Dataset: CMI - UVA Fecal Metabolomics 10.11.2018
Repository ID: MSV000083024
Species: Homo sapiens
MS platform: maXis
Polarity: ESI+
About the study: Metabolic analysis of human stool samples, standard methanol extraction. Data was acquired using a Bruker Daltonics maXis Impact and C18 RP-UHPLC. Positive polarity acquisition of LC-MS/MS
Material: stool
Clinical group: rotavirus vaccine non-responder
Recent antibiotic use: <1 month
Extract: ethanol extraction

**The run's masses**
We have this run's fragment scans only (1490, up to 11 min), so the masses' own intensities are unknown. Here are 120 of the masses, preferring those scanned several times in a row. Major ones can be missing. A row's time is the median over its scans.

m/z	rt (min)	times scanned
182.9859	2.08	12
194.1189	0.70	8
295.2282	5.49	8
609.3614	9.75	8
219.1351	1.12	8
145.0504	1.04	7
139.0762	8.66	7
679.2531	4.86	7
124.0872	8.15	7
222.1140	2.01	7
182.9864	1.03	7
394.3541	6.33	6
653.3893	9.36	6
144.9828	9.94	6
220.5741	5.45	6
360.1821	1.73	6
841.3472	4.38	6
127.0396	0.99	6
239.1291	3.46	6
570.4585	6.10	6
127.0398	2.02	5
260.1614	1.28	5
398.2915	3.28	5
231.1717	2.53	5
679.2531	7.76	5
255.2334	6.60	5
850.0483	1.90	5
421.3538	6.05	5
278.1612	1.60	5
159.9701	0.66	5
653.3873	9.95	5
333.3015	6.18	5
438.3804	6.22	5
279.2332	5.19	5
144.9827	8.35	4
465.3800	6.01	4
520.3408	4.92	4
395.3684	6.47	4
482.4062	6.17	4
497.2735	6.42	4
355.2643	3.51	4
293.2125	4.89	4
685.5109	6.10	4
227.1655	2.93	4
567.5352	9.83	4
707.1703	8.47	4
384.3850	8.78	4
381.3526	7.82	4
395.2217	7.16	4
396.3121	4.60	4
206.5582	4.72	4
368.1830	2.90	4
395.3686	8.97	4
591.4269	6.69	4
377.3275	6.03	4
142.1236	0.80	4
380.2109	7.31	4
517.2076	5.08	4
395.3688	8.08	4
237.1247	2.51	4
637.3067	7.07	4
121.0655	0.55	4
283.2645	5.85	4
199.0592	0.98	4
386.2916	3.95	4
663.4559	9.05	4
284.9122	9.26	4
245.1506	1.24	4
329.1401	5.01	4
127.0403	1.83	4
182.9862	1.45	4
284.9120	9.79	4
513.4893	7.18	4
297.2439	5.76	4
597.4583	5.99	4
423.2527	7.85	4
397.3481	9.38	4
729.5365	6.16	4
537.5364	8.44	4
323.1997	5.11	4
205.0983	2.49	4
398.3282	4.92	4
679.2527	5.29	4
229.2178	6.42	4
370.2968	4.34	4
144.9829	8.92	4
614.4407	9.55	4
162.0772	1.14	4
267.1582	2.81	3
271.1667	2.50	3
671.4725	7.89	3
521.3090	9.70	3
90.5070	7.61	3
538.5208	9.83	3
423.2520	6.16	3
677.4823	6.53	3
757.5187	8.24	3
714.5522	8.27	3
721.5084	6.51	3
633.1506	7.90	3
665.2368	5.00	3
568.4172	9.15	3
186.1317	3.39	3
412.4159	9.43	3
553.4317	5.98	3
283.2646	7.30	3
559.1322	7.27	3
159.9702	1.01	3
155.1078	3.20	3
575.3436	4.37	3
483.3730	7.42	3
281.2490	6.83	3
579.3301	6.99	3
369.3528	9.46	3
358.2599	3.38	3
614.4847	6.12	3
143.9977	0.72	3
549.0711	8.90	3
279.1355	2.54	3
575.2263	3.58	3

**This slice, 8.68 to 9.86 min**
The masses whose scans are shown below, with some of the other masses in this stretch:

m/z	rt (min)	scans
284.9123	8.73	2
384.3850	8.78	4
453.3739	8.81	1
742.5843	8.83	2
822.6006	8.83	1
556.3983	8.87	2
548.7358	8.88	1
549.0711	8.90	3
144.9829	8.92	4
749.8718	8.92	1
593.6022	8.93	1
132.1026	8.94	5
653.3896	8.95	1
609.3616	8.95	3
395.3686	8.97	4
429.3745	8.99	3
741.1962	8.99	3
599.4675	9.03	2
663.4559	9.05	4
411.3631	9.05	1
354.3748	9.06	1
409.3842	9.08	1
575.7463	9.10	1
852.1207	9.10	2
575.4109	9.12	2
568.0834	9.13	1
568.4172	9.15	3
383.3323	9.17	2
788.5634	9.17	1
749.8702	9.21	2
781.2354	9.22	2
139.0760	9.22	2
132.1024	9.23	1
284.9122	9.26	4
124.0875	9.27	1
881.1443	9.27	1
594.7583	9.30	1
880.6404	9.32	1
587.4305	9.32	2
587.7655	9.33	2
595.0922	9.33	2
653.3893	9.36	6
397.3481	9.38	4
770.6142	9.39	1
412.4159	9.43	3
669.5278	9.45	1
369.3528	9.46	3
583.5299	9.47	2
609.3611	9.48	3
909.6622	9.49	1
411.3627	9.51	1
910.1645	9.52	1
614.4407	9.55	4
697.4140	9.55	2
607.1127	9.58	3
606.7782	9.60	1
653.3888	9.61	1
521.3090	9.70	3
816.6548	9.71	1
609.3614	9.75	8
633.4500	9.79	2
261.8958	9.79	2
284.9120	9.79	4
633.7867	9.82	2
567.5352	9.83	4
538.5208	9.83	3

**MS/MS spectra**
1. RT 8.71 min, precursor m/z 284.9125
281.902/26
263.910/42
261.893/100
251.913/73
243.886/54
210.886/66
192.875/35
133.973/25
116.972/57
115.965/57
Reads as inorganic or metal-containing ion. This scan alone may not settle the call. Estimated probability 0.72.

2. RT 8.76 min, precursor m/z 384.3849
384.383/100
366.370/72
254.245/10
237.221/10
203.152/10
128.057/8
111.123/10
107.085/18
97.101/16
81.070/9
Best ion formula, uncertain: C24H50NO2+.

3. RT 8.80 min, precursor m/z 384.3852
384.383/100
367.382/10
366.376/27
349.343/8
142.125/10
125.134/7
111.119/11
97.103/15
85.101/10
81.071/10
Ion formula C24H50NO2+; adduct and structure open.

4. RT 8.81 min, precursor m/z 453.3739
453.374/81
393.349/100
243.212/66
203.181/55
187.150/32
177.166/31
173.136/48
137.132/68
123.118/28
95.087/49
Ion formula C31H49O2+; adduct and structure open.

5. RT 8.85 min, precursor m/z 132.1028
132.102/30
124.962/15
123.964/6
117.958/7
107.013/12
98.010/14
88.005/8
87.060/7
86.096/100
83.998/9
C6H14NO2+; most likely C6H13NO2 as [M+H]+. No structure assigned. Estimated probability 0.93. Class: Carboxylic acids and derivatives. This scan alone may not settle the call.
Peak formulas, by exact mass:
132.102 precursor
86.096 C5H12N+ (CH2O2 lost)
Ranked candidates for C6H13NO2 [M+H]+:
Leucine, CC(C)CC(N)C(=O)O (0.47)
Isoleucine, CCC(C)C(N)C(=O)O (0.06)
something else (0.47)

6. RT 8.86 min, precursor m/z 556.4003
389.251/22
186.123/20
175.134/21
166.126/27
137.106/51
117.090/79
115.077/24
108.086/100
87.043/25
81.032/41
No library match. No confident formula.

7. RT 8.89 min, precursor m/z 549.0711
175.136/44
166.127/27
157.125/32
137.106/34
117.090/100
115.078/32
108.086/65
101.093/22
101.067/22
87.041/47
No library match. No confident formula.

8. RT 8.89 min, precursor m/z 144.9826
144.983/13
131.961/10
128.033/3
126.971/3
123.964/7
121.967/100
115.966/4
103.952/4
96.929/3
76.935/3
Reads as inorganic or metal-containing ion. Estimated probability 0.80.

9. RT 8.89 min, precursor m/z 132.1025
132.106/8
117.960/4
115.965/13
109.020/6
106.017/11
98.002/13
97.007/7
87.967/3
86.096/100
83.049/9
[M+H]+ of C6H13NO2; a weak lead is Leucine, CC(C)CC(N)C(=O)O or something close to it. Estimated probability 0.51. Class: Carboxylic acids and derivatives.
Peak formulas, by exact mass:
86.096 C5H12N+ (CH2O2 lost)
83.049 C5H7O+

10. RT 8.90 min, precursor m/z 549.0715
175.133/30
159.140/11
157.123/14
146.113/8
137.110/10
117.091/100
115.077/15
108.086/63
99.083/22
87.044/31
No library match. No confident formula. By mass alone: 115.077 C6H11O2+, 87.044 C4H7O2+.

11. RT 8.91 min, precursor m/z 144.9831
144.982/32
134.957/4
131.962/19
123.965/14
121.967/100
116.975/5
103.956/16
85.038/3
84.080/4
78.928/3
Reads as inorganic or metal-containing ion. Estimated probability 0.80.

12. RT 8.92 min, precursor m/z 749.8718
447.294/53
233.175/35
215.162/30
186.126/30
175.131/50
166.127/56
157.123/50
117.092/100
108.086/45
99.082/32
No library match. No confident formula. By mass alone: 157.123 C9H17O2+, 117.092 C6H13O2+.

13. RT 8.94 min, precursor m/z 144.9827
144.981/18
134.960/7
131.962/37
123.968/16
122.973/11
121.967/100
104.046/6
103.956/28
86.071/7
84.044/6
Reads as inorganic or metal-containing ion. Estimated probability 0.80.

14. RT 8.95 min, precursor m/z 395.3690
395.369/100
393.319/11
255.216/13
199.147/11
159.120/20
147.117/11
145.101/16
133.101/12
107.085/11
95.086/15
Best ion formula, uncertain: C29H47+. This scan alone may not settle the call.

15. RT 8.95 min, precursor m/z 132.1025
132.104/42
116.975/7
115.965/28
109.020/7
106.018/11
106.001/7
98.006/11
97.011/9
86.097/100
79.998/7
C6H14NO2+; most likely C6H13NO2 as [M+H]+. No structure assigned. Estimated probability 0.93. Class: Carboxylic acids and derivatives. This scan alone may not settle the call.
Peak formulas, by exact mass:
132.104 precursor
86.097 C5H12N+ (CH2O2 lost)
Ranked candidates for C6H13NO2 [M+H]+:
Leucine, CC(C)CC(N)C(=O)O (0.20)
Isoleucine, CCC(C)C(N)C(=O)O (0.05)
something else (0.75)

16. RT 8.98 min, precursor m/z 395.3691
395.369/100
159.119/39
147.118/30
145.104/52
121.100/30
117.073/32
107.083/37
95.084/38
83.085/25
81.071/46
Best ion formula, uncertain: C29H47+.

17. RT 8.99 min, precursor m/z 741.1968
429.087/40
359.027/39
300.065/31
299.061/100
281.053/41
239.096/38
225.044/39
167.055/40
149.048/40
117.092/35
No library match. No confident formula. By mass alone: 117.092 C6H13O2+.

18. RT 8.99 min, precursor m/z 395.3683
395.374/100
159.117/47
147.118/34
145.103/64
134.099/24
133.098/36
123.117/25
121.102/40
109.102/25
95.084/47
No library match. No confident formula. By mass alone: 147.118 C11H15+, 145.103 C11H13+, 123.117 C9H15+, 121.102 C9H13+, 109.102 C8H13+.

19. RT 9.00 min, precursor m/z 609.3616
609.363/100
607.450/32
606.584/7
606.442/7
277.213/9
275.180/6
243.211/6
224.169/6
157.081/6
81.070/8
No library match. No confident formula. By mass alone: 81.070 C6H9+.

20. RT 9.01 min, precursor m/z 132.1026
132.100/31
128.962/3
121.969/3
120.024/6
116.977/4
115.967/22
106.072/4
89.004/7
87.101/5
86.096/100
C6H14NO2+; most likely C6H13NO2 as [M+H]+. No structure assigned. Estimated probability 0.91. Class: Carboxylic acids and derivatives. This scan alone may not settle the call.
Peak formulas, by exact mass:
86.096 C5H12N+ (CH2O2 lost)
Ranked candidates for C6H13NO2 [M+H]+:
Leucine, CC(C)CC(N)C(=O)O (0.48)
Isoleucine, CCC(C)C(N)C(=O)O (0.06)
something else (0.46)

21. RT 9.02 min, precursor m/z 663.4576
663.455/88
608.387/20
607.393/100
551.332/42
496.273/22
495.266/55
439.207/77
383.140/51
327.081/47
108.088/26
[M+H]+ of C42H63O4P; best candidate, uncertain: Tris(2,4-di-tert-butylphenyl)phosphate, CC(C)(C)c1ccc(OP(=O)(Oc2ccc(C(C)(C)C)cc2C(C)(C)C)Oc2ccc(C(C)(C)C)cc2C(C)(C)C)c(C(C)(C)C)c1. Estimated probability 0.52.
Peak formulas, by exact mass:
663.455 precursor
607.393 C38H56O4P+ (C4H8 lost)
551.332 C34H48O4P+ (C8H16 lost)
496.273 C30H41O4P+•
495.266 C30H40O4P+ (C12H24 lost)
439.207 C26H32O4P+
383.140 C22H24O4P+
Ranked candidates for C42H63O4P [M+H]+:
Tris(2,4-di-tert-butylphenyl)phosphate, CC(C)(C)c1ccc(OP(=O)(Oc2ccc(C(C)(C)C)cc2C(C)(C)C)Oc2ccc(C(C)(C)C)cc2C(C)(C)C)c(C(C)(C)C)c1 (0.52)
tris(3,4-ditert-butylphenyl) phosphate, CC(C)(C)c1ccc(OP(=O)(Oc2ccc(C(C)(C)C)c(C(C)(C)C)c2)Oc2ccc(C(C)(C)C)c(C(C)(C)C)c2)cc1C(C)(C)C (0.04)
something else (0.44)

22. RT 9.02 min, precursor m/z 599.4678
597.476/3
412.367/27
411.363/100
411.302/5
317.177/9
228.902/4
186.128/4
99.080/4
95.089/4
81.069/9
Best ion formula, uncertain: C38H63O5+. This scan alone may not settle the call. Estimated probability 0.85.
Peak formulas, by exact mass:
411.363 C29H47O+ (C9H16O4 lost)
317.177 C19H25O4+
99.080 C6H11O+

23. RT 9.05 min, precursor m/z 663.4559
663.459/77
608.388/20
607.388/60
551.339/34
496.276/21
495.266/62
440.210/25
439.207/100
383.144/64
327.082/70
[M+H]+ of C42H63O4P, probably Tris(2,4-di-tert-butylphenyl)phosphate, CC(C)(C)c1ccc(OP(=O)(Oc2ccc(C(C)(C)C)cc2C(C)(C)C)Oc2ccc(C(C)(C)C)cc2C(C)(C)C)c(C(C)(C)C)c1. Estimated probability 0.78. Class: Organic phosphoric acids and derivatives.
Peak formulas, by exact mass:
663.459 precursor
496.276 C30H41O4P+•
495.266 C30H40O4P+ (C12H24 lost)
439.207 C26H32O4P+
383.144 C22H24O4P+
Ranked candidates for C42H63O4P [M+H]+:
Tris(2,4-di-tert-butylphenyl)phosphate, CC(C)(C)c1ccc(OP(=O)(Oc2ccc(C(C)(C)C)cc2C(C)(C)C)Oc2ccc(C(C)(C)C)cc2C(C)(C)C)c(C(C)(C)C)c1 (0.78)
something else (0.22)

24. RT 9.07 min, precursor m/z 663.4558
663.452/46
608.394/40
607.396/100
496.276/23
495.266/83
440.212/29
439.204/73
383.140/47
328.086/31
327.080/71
[M+H]+ of C42H63O4P, probably Tris(2,4-di-tert-butylphenyl)phosphate, CC(C)(C)c1ccc(OP(=O)(Oc2ccc(C(C)(C)C)cc2C(C)(C)C)Oc2ccc(C(C)(C)C)cc2C(C)(C)C)c(C(C)(C)C)c1. Estimated probability 0.80. Class: Organic phosphoric acids and derivatives.
Peak formulas, by exact mass:
663.452 precursor
607.396 C38H56O4P+ (C4H8 lost)
496.276 C30H41O4P+•
495.266 C30H40O4P+ (C12H24 lost)
440.212 C26H33O4P+•
439.204 C26H32O4P+
383.140 C22H24O4P+
Ranked candidates for C42H63O4P [M+H]+:
Tris(2,4-di-tert-butylphenyl)phosphate, CC(C)(C)c1ccc(OP(=O)(Oc2ccc(C(C)(C)C)cc2C(C)(C)C)Oc2ccc(C(C)(C)C)cc2C(C)(C)C)c(C(C)(C)C)c1 (0.80)
something else (0.20)

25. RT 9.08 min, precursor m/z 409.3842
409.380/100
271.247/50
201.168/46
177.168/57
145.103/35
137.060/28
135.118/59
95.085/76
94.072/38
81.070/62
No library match. No confident formula. By mass alone: 145.103 C11H13+, 135.118 C10H15+, 95.085 C7H11+, 81.070 C6H9+.

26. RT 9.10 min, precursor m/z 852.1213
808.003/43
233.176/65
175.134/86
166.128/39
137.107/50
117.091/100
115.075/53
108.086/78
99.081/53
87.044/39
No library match. No confident formula. By mass alone: 137.107 C8H13N2+, 87.044 C4H7O2+.

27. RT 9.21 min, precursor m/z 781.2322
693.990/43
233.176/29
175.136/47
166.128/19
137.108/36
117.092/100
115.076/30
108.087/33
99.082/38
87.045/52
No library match. No confident formula. By mass alone: 137.108 C8H13N2+, 117.092 C6H13O2+, 115.076 C6H11O2+, 99.082 C6H11O+, 87.045 C4H7O2+.

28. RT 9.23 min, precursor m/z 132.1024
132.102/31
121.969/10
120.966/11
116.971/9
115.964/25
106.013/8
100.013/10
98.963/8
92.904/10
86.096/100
C6H14NO2+; most likely C6H13NO2 as [M+H]+. No structure assigned. Estimated probability 0.94. Class: Carboxylic acids and derivatives.
Peak formulas, by exact mass:
132.102 precursor
86.096 C5H12N+ (CH2O2 lost)
Ranked candidates for C6H13NO2 [M+H]+:
Leucine, CC(C)CC(N)C(=O)O (0.50)
Isoleucine, CCC(C)C(N)C(=O)O (0.07)
something else (0.43)

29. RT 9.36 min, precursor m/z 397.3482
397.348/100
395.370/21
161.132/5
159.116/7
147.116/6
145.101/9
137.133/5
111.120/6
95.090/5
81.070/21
Ion formula C28H45O+; adduct and structure open. Estimated probability 1.00.
Peak formulas, by exact mass:
397.348 precursor
161.132 C12H17+
147.116 C11H15+
145.101 C11H13+
137.133 C10H17+
81.070 C6H9+

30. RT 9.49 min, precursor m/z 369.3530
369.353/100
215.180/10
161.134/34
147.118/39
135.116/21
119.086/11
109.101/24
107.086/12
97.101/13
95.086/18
Ion formula C27H45+; adduct and structure open. Estimated probability 1.00. Class: Steroids and steroid derivatives.
Peak formulas, by exact mass:
369.353 precursor
215.180 C16H23+ (C11H22 lost)
161.134 C12H17+
147.118 C11H15+
119.086 C9H11+
109.101 C8H13+
107.086 C8H11+
97.101 C7H13+
95.086 C7H11+

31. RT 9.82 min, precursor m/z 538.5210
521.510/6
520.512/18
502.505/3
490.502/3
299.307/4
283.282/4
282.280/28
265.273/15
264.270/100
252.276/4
The fragments point to ceramide: Cer 18:1;O2/16:0, C34H67NO3, [M+H]+. Double-bond positions are not determined.
Peak formulas, by exact mass:
520.512 C34H66NO2+ (H2O lost)
282.280 C18H36NO+
264.270 C18H34N+

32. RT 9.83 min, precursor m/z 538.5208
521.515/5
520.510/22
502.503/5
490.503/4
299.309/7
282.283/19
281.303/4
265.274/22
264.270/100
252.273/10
ceramide; Cer 18:1;O2/16:0; C34H67NO3; [M+H]+. Double-bond positions are not determined.
Peak formulas, by exact mass:
520.510 C34H66NO2+ (H2O lost)
502.503 C34H64NO+ (2 H2O lost)
490.503 C33H64NO+ (CH4O2 lost)
264.270 C18H34N+

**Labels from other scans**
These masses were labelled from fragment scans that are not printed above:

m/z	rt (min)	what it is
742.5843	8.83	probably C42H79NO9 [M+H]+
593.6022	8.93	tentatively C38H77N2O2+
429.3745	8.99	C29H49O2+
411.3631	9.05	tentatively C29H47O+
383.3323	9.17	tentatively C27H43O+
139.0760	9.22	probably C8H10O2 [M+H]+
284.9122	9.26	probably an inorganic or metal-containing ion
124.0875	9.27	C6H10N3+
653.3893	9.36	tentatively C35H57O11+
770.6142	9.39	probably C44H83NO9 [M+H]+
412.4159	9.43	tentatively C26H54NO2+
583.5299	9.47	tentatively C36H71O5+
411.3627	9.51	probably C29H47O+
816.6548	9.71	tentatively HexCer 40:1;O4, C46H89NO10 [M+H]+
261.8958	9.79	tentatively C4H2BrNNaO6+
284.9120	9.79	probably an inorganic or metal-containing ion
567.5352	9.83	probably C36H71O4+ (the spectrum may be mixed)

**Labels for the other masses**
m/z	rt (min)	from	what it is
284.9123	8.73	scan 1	probably an inorganic or metal-containing ion
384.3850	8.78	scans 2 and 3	tentatively C24H50NO2+
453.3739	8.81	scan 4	probably C31H49O2+
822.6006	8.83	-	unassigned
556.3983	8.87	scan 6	unassigned
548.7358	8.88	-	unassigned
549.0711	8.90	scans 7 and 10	unassigned
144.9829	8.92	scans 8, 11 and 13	probably an inorganic or metal-containing ion
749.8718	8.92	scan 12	unassigned
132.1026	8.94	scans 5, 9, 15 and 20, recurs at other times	tentatively Leucine or an isomer, C6H13NO2 [M+H]+ (perhaps background, or a peak's tail)
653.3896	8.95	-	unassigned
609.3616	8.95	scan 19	unassigned
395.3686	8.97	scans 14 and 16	tentatively C29H47+
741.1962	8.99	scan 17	unassigned
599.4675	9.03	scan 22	tentatively C38H63O5+
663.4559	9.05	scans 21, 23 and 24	likely Tris(2,4-di-tert-butylphenyl)phosphate, C42H63O4P [M+H]+, usually a lab contaminant
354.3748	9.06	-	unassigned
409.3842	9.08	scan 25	unassigned
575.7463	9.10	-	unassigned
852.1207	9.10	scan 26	unassigned
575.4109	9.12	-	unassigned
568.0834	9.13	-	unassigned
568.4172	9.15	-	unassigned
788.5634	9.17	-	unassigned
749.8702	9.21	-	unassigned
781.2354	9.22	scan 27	unassigned
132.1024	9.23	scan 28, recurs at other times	probably C6H13NO2 [M+H]+ (perhaps background, or a peak's tail)
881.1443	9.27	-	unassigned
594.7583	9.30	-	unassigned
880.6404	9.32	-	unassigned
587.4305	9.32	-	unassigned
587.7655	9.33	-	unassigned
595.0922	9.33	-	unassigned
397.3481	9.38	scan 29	C28H45O+
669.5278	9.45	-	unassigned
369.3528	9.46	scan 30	C27H45+
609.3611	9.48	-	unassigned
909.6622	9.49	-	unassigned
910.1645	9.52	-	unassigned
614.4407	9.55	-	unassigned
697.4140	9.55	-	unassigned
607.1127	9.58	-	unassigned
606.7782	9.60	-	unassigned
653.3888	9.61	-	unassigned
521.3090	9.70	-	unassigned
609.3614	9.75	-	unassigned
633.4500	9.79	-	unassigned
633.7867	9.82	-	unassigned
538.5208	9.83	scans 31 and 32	Cer 18:1;O2/16:0, C34H67NO3 [M+H]+